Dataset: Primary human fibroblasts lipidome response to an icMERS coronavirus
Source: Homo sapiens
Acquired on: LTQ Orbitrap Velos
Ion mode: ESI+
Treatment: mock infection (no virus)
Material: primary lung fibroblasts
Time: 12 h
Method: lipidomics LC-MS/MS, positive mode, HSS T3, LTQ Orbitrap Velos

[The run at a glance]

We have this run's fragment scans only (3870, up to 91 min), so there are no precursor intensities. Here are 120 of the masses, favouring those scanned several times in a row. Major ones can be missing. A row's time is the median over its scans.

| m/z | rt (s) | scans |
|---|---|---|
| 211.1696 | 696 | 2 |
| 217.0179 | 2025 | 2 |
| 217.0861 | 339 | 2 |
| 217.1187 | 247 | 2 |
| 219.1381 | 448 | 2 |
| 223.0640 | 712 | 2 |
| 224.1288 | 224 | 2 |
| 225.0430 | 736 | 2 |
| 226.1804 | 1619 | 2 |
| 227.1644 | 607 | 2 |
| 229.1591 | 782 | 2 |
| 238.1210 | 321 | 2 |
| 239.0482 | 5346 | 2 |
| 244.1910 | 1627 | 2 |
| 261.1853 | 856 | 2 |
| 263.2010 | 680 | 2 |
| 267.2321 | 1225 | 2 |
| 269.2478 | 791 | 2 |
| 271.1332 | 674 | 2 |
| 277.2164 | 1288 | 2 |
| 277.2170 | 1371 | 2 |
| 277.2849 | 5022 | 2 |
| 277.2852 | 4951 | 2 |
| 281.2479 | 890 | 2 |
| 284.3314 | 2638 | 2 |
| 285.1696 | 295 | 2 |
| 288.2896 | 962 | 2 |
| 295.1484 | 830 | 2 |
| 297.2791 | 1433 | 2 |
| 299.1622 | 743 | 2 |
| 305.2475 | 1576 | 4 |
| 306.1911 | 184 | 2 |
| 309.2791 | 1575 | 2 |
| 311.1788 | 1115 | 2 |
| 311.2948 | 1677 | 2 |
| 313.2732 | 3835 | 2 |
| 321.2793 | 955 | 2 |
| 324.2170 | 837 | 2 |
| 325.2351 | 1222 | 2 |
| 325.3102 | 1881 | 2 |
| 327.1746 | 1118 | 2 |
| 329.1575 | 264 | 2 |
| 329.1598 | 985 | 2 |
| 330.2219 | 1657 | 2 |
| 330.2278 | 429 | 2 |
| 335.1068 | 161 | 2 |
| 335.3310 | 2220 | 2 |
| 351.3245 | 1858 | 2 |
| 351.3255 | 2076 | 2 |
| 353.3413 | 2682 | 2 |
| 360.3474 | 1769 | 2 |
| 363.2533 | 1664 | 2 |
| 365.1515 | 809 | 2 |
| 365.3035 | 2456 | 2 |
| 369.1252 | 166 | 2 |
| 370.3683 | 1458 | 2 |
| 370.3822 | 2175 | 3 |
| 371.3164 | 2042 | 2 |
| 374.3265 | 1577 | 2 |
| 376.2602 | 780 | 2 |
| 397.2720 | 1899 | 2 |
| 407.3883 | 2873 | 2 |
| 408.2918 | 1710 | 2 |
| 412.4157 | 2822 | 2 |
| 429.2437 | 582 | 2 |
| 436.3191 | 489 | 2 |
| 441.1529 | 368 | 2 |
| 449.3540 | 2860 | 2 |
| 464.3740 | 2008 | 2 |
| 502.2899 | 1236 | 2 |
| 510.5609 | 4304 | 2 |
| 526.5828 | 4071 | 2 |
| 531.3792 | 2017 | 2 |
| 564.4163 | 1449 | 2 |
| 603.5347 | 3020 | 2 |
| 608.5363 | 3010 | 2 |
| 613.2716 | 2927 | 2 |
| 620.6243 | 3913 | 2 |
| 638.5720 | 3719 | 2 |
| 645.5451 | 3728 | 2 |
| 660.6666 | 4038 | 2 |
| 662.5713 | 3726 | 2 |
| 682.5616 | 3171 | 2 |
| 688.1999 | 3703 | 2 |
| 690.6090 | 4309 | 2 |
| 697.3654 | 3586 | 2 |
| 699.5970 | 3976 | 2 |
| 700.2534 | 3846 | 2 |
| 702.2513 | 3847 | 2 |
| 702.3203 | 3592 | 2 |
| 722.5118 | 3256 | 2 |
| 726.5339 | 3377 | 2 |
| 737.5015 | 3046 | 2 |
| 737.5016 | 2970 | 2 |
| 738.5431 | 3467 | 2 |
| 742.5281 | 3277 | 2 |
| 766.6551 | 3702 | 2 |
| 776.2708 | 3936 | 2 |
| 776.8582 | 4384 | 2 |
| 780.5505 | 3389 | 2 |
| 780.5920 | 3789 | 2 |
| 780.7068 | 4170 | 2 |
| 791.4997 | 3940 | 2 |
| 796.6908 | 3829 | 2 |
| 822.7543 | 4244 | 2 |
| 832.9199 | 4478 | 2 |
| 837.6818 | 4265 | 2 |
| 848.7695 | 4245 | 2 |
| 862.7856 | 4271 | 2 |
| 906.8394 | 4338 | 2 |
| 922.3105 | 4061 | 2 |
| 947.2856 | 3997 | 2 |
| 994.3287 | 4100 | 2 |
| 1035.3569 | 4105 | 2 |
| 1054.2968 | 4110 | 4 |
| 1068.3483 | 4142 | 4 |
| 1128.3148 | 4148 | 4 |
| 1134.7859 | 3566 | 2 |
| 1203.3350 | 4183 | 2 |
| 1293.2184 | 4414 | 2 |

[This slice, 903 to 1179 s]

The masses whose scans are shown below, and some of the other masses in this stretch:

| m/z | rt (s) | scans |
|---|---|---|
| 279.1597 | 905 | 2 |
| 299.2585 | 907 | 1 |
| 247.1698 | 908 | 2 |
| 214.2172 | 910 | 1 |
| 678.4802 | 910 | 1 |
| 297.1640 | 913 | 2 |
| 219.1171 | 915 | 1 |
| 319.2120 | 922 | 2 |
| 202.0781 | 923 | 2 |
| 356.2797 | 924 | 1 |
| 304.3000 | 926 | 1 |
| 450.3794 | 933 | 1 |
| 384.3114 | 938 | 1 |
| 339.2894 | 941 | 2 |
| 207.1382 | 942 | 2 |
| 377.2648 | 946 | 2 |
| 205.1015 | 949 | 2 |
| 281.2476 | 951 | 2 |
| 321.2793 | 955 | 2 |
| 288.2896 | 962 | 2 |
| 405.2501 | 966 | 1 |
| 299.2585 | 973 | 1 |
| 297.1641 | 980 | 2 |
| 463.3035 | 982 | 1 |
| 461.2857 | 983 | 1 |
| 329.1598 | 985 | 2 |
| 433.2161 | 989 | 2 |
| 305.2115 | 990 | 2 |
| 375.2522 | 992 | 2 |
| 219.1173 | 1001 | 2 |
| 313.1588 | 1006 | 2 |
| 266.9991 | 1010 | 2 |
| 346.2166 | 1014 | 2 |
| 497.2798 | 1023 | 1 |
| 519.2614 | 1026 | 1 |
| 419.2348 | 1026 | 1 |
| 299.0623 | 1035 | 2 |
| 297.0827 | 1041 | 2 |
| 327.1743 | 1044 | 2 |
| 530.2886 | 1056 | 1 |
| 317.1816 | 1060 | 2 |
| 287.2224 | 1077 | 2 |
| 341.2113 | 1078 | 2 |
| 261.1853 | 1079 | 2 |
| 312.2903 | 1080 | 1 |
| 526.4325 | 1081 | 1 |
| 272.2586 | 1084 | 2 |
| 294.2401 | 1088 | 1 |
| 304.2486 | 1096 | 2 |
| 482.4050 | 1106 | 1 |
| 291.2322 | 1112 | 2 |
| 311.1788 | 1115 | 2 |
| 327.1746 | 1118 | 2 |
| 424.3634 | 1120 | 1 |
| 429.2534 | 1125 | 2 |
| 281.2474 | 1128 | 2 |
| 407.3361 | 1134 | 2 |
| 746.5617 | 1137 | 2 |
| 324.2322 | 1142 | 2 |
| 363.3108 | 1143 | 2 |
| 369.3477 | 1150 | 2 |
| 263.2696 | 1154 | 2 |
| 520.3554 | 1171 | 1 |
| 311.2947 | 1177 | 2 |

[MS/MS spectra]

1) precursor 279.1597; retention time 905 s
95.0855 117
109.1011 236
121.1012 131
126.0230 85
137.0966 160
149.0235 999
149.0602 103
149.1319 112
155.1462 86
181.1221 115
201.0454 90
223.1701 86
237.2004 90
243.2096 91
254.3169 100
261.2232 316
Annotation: Ion C16H23O4+, likely [M+H]+ of C16H22O4; structure open. Class: Benzene and substituted derivatives.
Fragment ions:
95.0855 = C7H11+
109.1011 = C8H13+
121.1012 = C9H13+
137.0966 = C9H13O+
149.0235 = C8H5O3+
149.0602 = C9H9O2+
149.1319 = C11H17+
181.1221 = C11H17O2+
223.1701 = C14H23O2+
Structure candidates for C16H22O4 [M+H]+, most likely first:
19% Dibutyl phthalate, CCCCOC(=O)c1ccccc1C(=O)OCCCC
3% Diisobutyl phthalate, CC(C)COC(=O)c1ccccc1C(=O)OCC(C)C
78% none of these

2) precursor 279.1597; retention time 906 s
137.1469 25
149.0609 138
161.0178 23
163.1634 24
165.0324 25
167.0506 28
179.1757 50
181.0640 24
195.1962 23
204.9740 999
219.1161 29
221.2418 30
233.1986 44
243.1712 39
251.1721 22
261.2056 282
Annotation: Composition C16H23O4+; not identified further. A better scan would help confirm this. Some main peaks are unassigned, so the spectrum may be mixed.

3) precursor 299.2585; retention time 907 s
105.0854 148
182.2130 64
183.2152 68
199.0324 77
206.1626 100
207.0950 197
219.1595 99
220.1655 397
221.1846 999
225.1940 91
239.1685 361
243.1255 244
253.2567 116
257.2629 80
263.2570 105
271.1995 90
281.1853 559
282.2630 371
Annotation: Best ion formula, uncertain: C18H35O3+. Some main peaks are unassigned, so the spectrum may be mixed.

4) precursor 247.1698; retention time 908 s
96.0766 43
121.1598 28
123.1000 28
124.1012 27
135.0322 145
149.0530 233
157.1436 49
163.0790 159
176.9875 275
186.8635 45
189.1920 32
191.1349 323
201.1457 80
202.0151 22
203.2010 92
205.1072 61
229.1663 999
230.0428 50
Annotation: Composition C16H23O2+; not identified further. A better scan would help confirm this. Some main peaks are unassigned, so the spectrum may be mixed.

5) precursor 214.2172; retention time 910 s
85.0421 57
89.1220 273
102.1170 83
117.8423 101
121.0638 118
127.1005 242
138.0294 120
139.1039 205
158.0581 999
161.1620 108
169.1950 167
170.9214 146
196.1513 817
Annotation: Mass differences fit CH3NO to 169.1950. Small ions: 169.1950 C12H25+.

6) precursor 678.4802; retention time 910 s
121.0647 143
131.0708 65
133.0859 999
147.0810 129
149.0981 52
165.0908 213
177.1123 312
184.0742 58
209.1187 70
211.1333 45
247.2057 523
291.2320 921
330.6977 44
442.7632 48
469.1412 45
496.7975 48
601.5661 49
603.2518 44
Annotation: Tentatively CCCCCCCCCc1ccc(OCCOCCOCCOCCOCCOCCOCCOCCOCCOCCO)cc1 or a related isomer (C35H64O11, [M+NH4]+).
Fragment ions:
121.0647 = C8H9O+
131.0708 = C6H11O3+
133.0859 = C6H13O3+
147.0810 = C10H11O+
165.0908 = C10H13O2+
177.1123 = C8H17O4+
211.1333 = C12H19O3+
247.2057 = C17H27O+
291.2320 = C19H31O2+
Structure candidates for C35H64O11 [M+NH4]+, most likely first:
34% CCCCCCCCCc1ccc(OCCOCCOCCOCCOCCOCCOCCOCCOCCOCCO)cc1
6% CC(C)CC(C)CC(C)c1ccc(OCCOCCOCCOCCOCCOCCOCCOCCOCCOCCO)cc1
6% CCC(C)CCC(CC)c1ccc(OCCOCCOCCOCCOCCOCCOCCOCCOCCOCCO)cc1
4% CCCCCCC(C)(C)c1ccc(OCCOCCOCCOCCOCCOCCOCCOCCOCCOCCO)cc1
3% CC(C)CCCCCCc1ccc(OCCOCCOCCOCCOCCOCCOCCOCCOCCOCCO)cc1
47% none of these

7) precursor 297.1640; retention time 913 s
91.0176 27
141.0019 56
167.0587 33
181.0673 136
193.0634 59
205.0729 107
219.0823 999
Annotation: Composition C23H21+; not identified further. A better scan would help confirm this. Some main peaks are unassigned, so the spectrum may be mixed.

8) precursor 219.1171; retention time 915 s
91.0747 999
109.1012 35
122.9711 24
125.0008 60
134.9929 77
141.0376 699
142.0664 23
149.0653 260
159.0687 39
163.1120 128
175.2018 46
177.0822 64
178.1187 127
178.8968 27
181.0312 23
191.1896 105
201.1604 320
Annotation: Small ions: 91.0747 C4H11O2+.

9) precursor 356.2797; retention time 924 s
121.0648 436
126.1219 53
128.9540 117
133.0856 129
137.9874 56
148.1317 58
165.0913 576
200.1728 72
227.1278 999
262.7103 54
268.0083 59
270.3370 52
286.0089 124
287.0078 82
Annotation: [M+NH4]+ of C20H34O4; best candidate, uncertain: CC(C)(C)CC(C)(C)c1ccc(OCCOCCOCCO)cc1.
Fragment ions:
121.0648 = C8H9O+
165.0913 = C10H13O2+
227.1278 = C12H19O4+
Structure candidates for C20H34O4 [M+NH4]+, most likely first:
62% CC(C)(C)CC(C)(C)c1ccc(OCCOCCOCCO)cc1
6% CCCCCC(C)(C)c1ccc(OCCOCCOCCO)cc1
32% none of these

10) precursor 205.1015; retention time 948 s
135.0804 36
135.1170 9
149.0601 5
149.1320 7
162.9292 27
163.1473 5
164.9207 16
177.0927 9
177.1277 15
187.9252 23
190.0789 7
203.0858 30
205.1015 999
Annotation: No annotation.

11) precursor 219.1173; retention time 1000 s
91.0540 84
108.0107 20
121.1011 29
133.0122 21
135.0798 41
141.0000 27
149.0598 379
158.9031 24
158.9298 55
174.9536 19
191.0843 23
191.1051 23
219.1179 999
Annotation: No confident match or formula.

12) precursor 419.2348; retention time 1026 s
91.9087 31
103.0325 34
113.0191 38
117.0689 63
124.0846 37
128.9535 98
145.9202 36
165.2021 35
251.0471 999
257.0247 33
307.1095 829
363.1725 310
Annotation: Tentatively CC(C)(C)c1ccc(OP(=O)(O)Oc2ccccc2C(C)(C)C)c(C(C)(C)C)c1 or a related isomer (C24H35O4P, [M+H]+). Class: Organic phosphoric acids and derivatives.
Fragment ions:
117.0689 = C9H9+
251.0471 = C12H12O4P+
307.1095 = C16H20O4P+
363.1725 = C20H28O4P+
Structure candidates for C24H35O4P [M+H]+, most likely first:
11% CC(C)(C)c1ccc(OP(=O)(O)Oc2ccccc2C(C)(C)C)c(C(C)(C)C)c1
5% CC(C)(C)c1ccc(OP(=O)(O)Oc2ccc(C(C)(C)C)cc2C(C)(C)C)cc1 (in silico)
84% none of these

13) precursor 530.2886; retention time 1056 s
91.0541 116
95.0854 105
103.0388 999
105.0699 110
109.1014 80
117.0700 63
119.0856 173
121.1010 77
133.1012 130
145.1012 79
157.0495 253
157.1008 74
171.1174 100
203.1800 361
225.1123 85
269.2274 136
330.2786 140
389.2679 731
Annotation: Ion C26H45NO8P+, likely [M+H]+ of C26H44NO8P; structure open.
Fragment ions:
91.0541 = C7H7+
95.0854 = C7H11+
103.0388 = C4H7O3+
105.0699 = C8H9+
109.1014 = C8H13+
117.0700 = C9H9+
119.0856 = C9H11+
121.1010 = C9H13+
133.1012 = C10H13+
145.1012 = C11H13+
157.0495 = C7H9O4+
157.1008 = C12H13+
171.1174 = C13H15+
203.1800 = C15H23+
225.1123 = C12H17O4+
269.2274 = C20H29+
330.2786 = C22H36NO+
389.2679 = C24H37O4+
Structure candidates for C26H44NO8P [M+H]+, most likely first:
7% CCCCCC=CCC=CCC=CCC=CCCCC(=O)OCC(COP(=O)(O)OCCN)OC=O (in silico)
6% CCCCCC=CCC=CCC=CCC=CCCCC(=O)OC(COC=O)COP(=O)(O)OCCN (in silico)
87% none of these

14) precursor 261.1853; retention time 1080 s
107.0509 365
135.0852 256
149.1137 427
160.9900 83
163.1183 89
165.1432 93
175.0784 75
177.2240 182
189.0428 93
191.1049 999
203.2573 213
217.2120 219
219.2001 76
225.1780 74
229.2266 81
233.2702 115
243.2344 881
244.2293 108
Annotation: Composition C17H25O2+; not identified further. A better scan would help confirm this. Some main peaks are unassigned, so the spectrum may be mixed.

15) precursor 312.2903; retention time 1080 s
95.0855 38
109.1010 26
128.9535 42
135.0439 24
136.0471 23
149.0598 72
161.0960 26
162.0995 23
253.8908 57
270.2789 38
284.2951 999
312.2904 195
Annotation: Ion C19H38NO2+, likely [M+H]+ of C19H37NO2; structure open.
Fragment ions:
284.2951 = C18H38NO+
312.2904 = precursor
Structure candidates for C19H37NO2 [M+H]+, most likely first:
11% N-formyloctadecanamide, CCCCCCCCCCCCCCCCCC(=O)NC=O
89% none of these

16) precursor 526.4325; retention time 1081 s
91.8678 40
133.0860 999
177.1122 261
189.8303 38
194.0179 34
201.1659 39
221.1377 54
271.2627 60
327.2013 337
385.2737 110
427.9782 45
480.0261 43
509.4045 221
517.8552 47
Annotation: Ion C27H60NO8+, likely [M+NH4]+ of C27H56O8; structure open. Class: Organooxygen compounds.
Fragment ions:
271.2627 = C17H35O2+
327.2013 = C14H31O8+
509.4045 = C27H57O8+
Structure candidates for C27H56O8 [M+NH4]+, most likely first:
17% CCCCCCCCCCCCCOCCOCCOCCOCCOCCOCCOCCO
9% CCCCCCCCCCCC(C)OCCOCCOCCOCCOCCOCCOCCO (in silico)
74% none of these

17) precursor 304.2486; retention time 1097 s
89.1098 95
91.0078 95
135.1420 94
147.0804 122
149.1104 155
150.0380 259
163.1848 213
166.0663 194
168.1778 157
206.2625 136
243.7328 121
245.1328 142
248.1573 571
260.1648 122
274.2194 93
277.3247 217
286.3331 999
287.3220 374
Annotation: Best ion formula, uncertain: C16H34NO4+. A better scan would help confirm this. Some main peaks are unassigned, so the spectrum may be mixed.

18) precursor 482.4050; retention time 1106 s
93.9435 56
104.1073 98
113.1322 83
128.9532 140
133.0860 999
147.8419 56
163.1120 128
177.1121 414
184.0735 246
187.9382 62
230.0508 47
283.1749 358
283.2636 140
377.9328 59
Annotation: Best ion formula, uncertain: C25H56NO7+. This spectrum alone may not be enough to confirm it.
Fragment ions:
113.1322 = C8H17+
163.1120 = C11H15O+
283.1749 = C12H27O7+
Structure candidates for C25H52O7 [M+NH4]+, most likely first:
18% CCCCCCCCCCCCCOCCOCCOCCOCCOCCOCCO
3% CCCCCCCCCCCC(C)OCCOCCOCCOCCOCCOCCO (in silico)
79% none of these

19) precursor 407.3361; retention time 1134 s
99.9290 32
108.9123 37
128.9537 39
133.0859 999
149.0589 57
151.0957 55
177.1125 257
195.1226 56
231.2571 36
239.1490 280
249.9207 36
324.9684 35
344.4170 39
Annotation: Ion C22H47O6+, likely [M+H]+ of C22H46O6; structure open. Class: Organooxygen compounds.
Fragment ions:
151.0957 = C6H15O4+
195.1226 = C8H19O5+
239.1490 = C10H23O6+

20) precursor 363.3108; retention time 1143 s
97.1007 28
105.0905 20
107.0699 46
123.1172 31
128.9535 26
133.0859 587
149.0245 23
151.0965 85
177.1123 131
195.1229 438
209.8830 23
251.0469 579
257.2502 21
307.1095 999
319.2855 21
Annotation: Best ion formula, uncertain: C20H43O5+.

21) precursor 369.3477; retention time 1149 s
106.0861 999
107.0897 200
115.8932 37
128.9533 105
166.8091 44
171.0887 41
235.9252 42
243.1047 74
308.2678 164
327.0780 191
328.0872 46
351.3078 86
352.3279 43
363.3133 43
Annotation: Best ion formula, uncertain: C22H45N2O2+. Another ion of the same compound would help confirm this.
Fragment ions:
106.0861 = C4H12NO2+

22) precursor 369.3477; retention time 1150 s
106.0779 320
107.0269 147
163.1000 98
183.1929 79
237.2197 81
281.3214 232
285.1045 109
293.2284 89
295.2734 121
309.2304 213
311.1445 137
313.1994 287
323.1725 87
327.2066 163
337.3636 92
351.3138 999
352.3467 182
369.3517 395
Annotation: Best ion formula, uncertain: C22H45N2O2+. Another ion of the same compound would help confirm this.
Fragment ions:
106.0779 = C8H10+•
281.3214 = C20H41+
295.2734 = C18H35N2O+
369.3517 = precursor

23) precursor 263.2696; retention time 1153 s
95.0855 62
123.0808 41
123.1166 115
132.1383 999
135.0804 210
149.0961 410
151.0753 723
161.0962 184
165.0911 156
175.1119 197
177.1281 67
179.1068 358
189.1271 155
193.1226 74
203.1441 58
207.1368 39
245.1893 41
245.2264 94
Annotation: Composition C14H35N2O2+; not identified further. A better scan would help confirm this.

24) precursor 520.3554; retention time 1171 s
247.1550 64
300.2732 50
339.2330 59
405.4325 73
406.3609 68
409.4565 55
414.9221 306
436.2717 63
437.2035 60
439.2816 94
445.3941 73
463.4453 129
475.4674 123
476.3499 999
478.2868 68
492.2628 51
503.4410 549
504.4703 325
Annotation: Best ion formula, uncertain: C30H51NO4P+. A better scan would help confirm this. Some main peaks are unassigned, so the spectrum may be mixed.

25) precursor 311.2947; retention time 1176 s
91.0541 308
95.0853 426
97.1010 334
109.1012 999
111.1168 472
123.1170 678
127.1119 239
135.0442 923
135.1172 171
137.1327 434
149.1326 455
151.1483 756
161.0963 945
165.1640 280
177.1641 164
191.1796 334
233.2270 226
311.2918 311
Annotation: Ion C20H39O2+, likely [M+H]+ of C20H38O2; structure open.
Fragment ions:
91.0541 = C7H7+
95.0853 = C7H11+
97.1010 = C7H13+
109.1012 = C8H13+
111.1168 = C8H15+
123.1170 = C9H15+
127.1119 = C8H15O+
135.1172 = C10H15+
137.1327 = C10H17+
149.1326 = C11H17+
151.1483 = C11H19+
165.1640 = C12H21+
233.2270 = C17H29+
311.2918 = precursor

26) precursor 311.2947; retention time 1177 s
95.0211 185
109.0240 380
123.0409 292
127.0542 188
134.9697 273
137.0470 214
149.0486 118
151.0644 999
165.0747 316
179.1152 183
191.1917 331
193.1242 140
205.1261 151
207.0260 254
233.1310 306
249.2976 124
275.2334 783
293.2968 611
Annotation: Composition C20H39O2+; not identified further. A better scan would help confirm this. Some main peaks are unassigned, so the spectrum may be mixed.

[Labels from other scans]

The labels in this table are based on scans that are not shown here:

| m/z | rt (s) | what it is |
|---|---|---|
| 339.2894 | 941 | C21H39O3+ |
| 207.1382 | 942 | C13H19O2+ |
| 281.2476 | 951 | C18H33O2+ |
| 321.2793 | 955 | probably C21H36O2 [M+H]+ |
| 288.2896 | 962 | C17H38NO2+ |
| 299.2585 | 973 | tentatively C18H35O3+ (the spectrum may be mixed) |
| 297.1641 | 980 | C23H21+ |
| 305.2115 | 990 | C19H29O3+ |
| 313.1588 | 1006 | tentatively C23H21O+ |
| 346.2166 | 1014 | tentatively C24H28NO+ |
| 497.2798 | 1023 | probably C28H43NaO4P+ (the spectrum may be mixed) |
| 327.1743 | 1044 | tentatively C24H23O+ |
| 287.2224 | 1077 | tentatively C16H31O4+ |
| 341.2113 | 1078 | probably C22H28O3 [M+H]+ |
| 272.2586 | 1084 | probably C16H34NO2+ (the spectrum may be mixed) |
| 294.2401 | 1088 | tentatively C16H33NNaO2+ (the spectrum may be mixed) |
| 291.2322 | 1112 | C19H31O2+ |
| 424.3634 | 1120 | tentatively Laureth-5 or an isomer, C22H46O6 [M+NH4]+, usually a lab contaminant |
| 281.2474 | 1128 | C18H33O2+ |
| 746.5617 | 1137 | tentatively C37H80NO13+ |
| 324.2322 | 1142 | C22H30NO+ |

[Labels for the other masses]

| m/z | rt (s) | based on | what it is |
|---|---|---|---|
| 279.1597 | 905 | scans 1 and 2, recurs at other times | probably C16H22O4 [M+H]+ (perhaps background, or a peak's tail) |
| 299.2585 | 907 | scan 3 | tentatively C18H35O3+ (the spectrum may be mixed) |
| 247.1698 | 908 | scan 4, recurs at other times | probably C16H23O2+ (the spectrum may be mixed) (perhaps background, or a peak's tail) |
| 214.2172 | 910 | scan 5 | no label |
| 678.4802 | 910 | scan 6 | tentatively CCCCCCCCCc1ccc(OCCOCCOCCOCCOCCOCCOCCOCCOCCOCCO)cc1 or an isomer, C35H64O11 [M+NH4]+, usually a lab contaminant |
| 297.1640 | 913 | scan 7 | probably C23H21+ (the spectrum may be mixed) |
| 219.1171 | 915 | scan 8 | no label |
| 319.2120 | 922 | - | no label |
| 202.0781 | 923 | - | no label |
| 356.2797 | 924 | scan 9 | tentatively CC(C)(C)CC(C)(C)c1ccc(OCCOCCOCCO)cc1, C20H34O4 [M+NH4]+, usually a lab contaminant |
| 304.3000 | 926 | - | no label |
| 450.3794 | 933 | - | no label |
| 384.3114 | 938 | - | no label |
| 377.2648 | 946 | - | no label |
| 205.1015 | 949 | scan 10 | no label |
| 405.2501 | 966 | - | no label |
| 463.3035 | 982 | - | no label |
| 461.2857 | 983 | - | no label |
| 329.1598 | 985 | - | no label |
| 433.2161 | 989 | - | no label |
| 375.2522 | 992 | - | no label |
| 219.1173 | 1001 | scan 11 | no label |
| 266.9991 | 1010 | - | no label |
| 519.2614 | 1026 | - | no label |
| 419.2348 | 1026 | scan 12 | tentatively CC(C)(C)c1ccc(OP(=O)(O)Oc2ccccc2C(C)(C)C)c(C(C)(C)C)c1 or an isomer, C24H35O4P [M+H]+, usually a lab contaminant |
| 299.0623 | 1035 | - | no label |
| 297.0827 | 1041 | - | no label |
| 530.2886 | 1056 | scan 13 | probably C26H44NO8P [M+H]+ |
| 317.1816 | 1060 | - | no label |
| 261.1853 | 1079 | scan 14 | probably C17H25O2+ (the spectrum may be mixed) |
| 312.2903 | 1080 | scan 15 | probably C19H37NO2 [M+H]+ |
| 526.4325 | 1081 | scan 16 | probably C27H56O8 [M+NH4]+ |
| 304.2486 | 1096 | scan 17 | tentatively C16H34NO4+ (the spectrum may be mixed) |
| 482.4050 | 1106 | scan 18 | tentatively C25H56NO7+ |
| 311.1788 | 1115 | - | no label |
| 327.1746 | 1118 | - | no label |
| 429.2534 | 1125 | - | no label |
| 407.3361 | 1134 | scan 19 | probably C22H46O6 [M+H]+ |
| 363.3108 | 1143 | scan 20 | tentatively C20H43O5+ |
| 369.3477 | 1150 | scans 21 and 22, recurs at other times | tentatively C22H45N2O2+ (perhaps background, or a peak's tail) |
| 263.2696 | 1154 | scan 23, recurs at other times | probably C14H35N2O2+ (perhaps background, or a peak's tail) |
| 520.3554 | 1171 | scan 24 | tentatively C30H51NO4P+ (the spectrum may be mixed) |
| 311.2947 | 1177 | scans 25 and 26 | probably C20H38O2 [M+H]+ |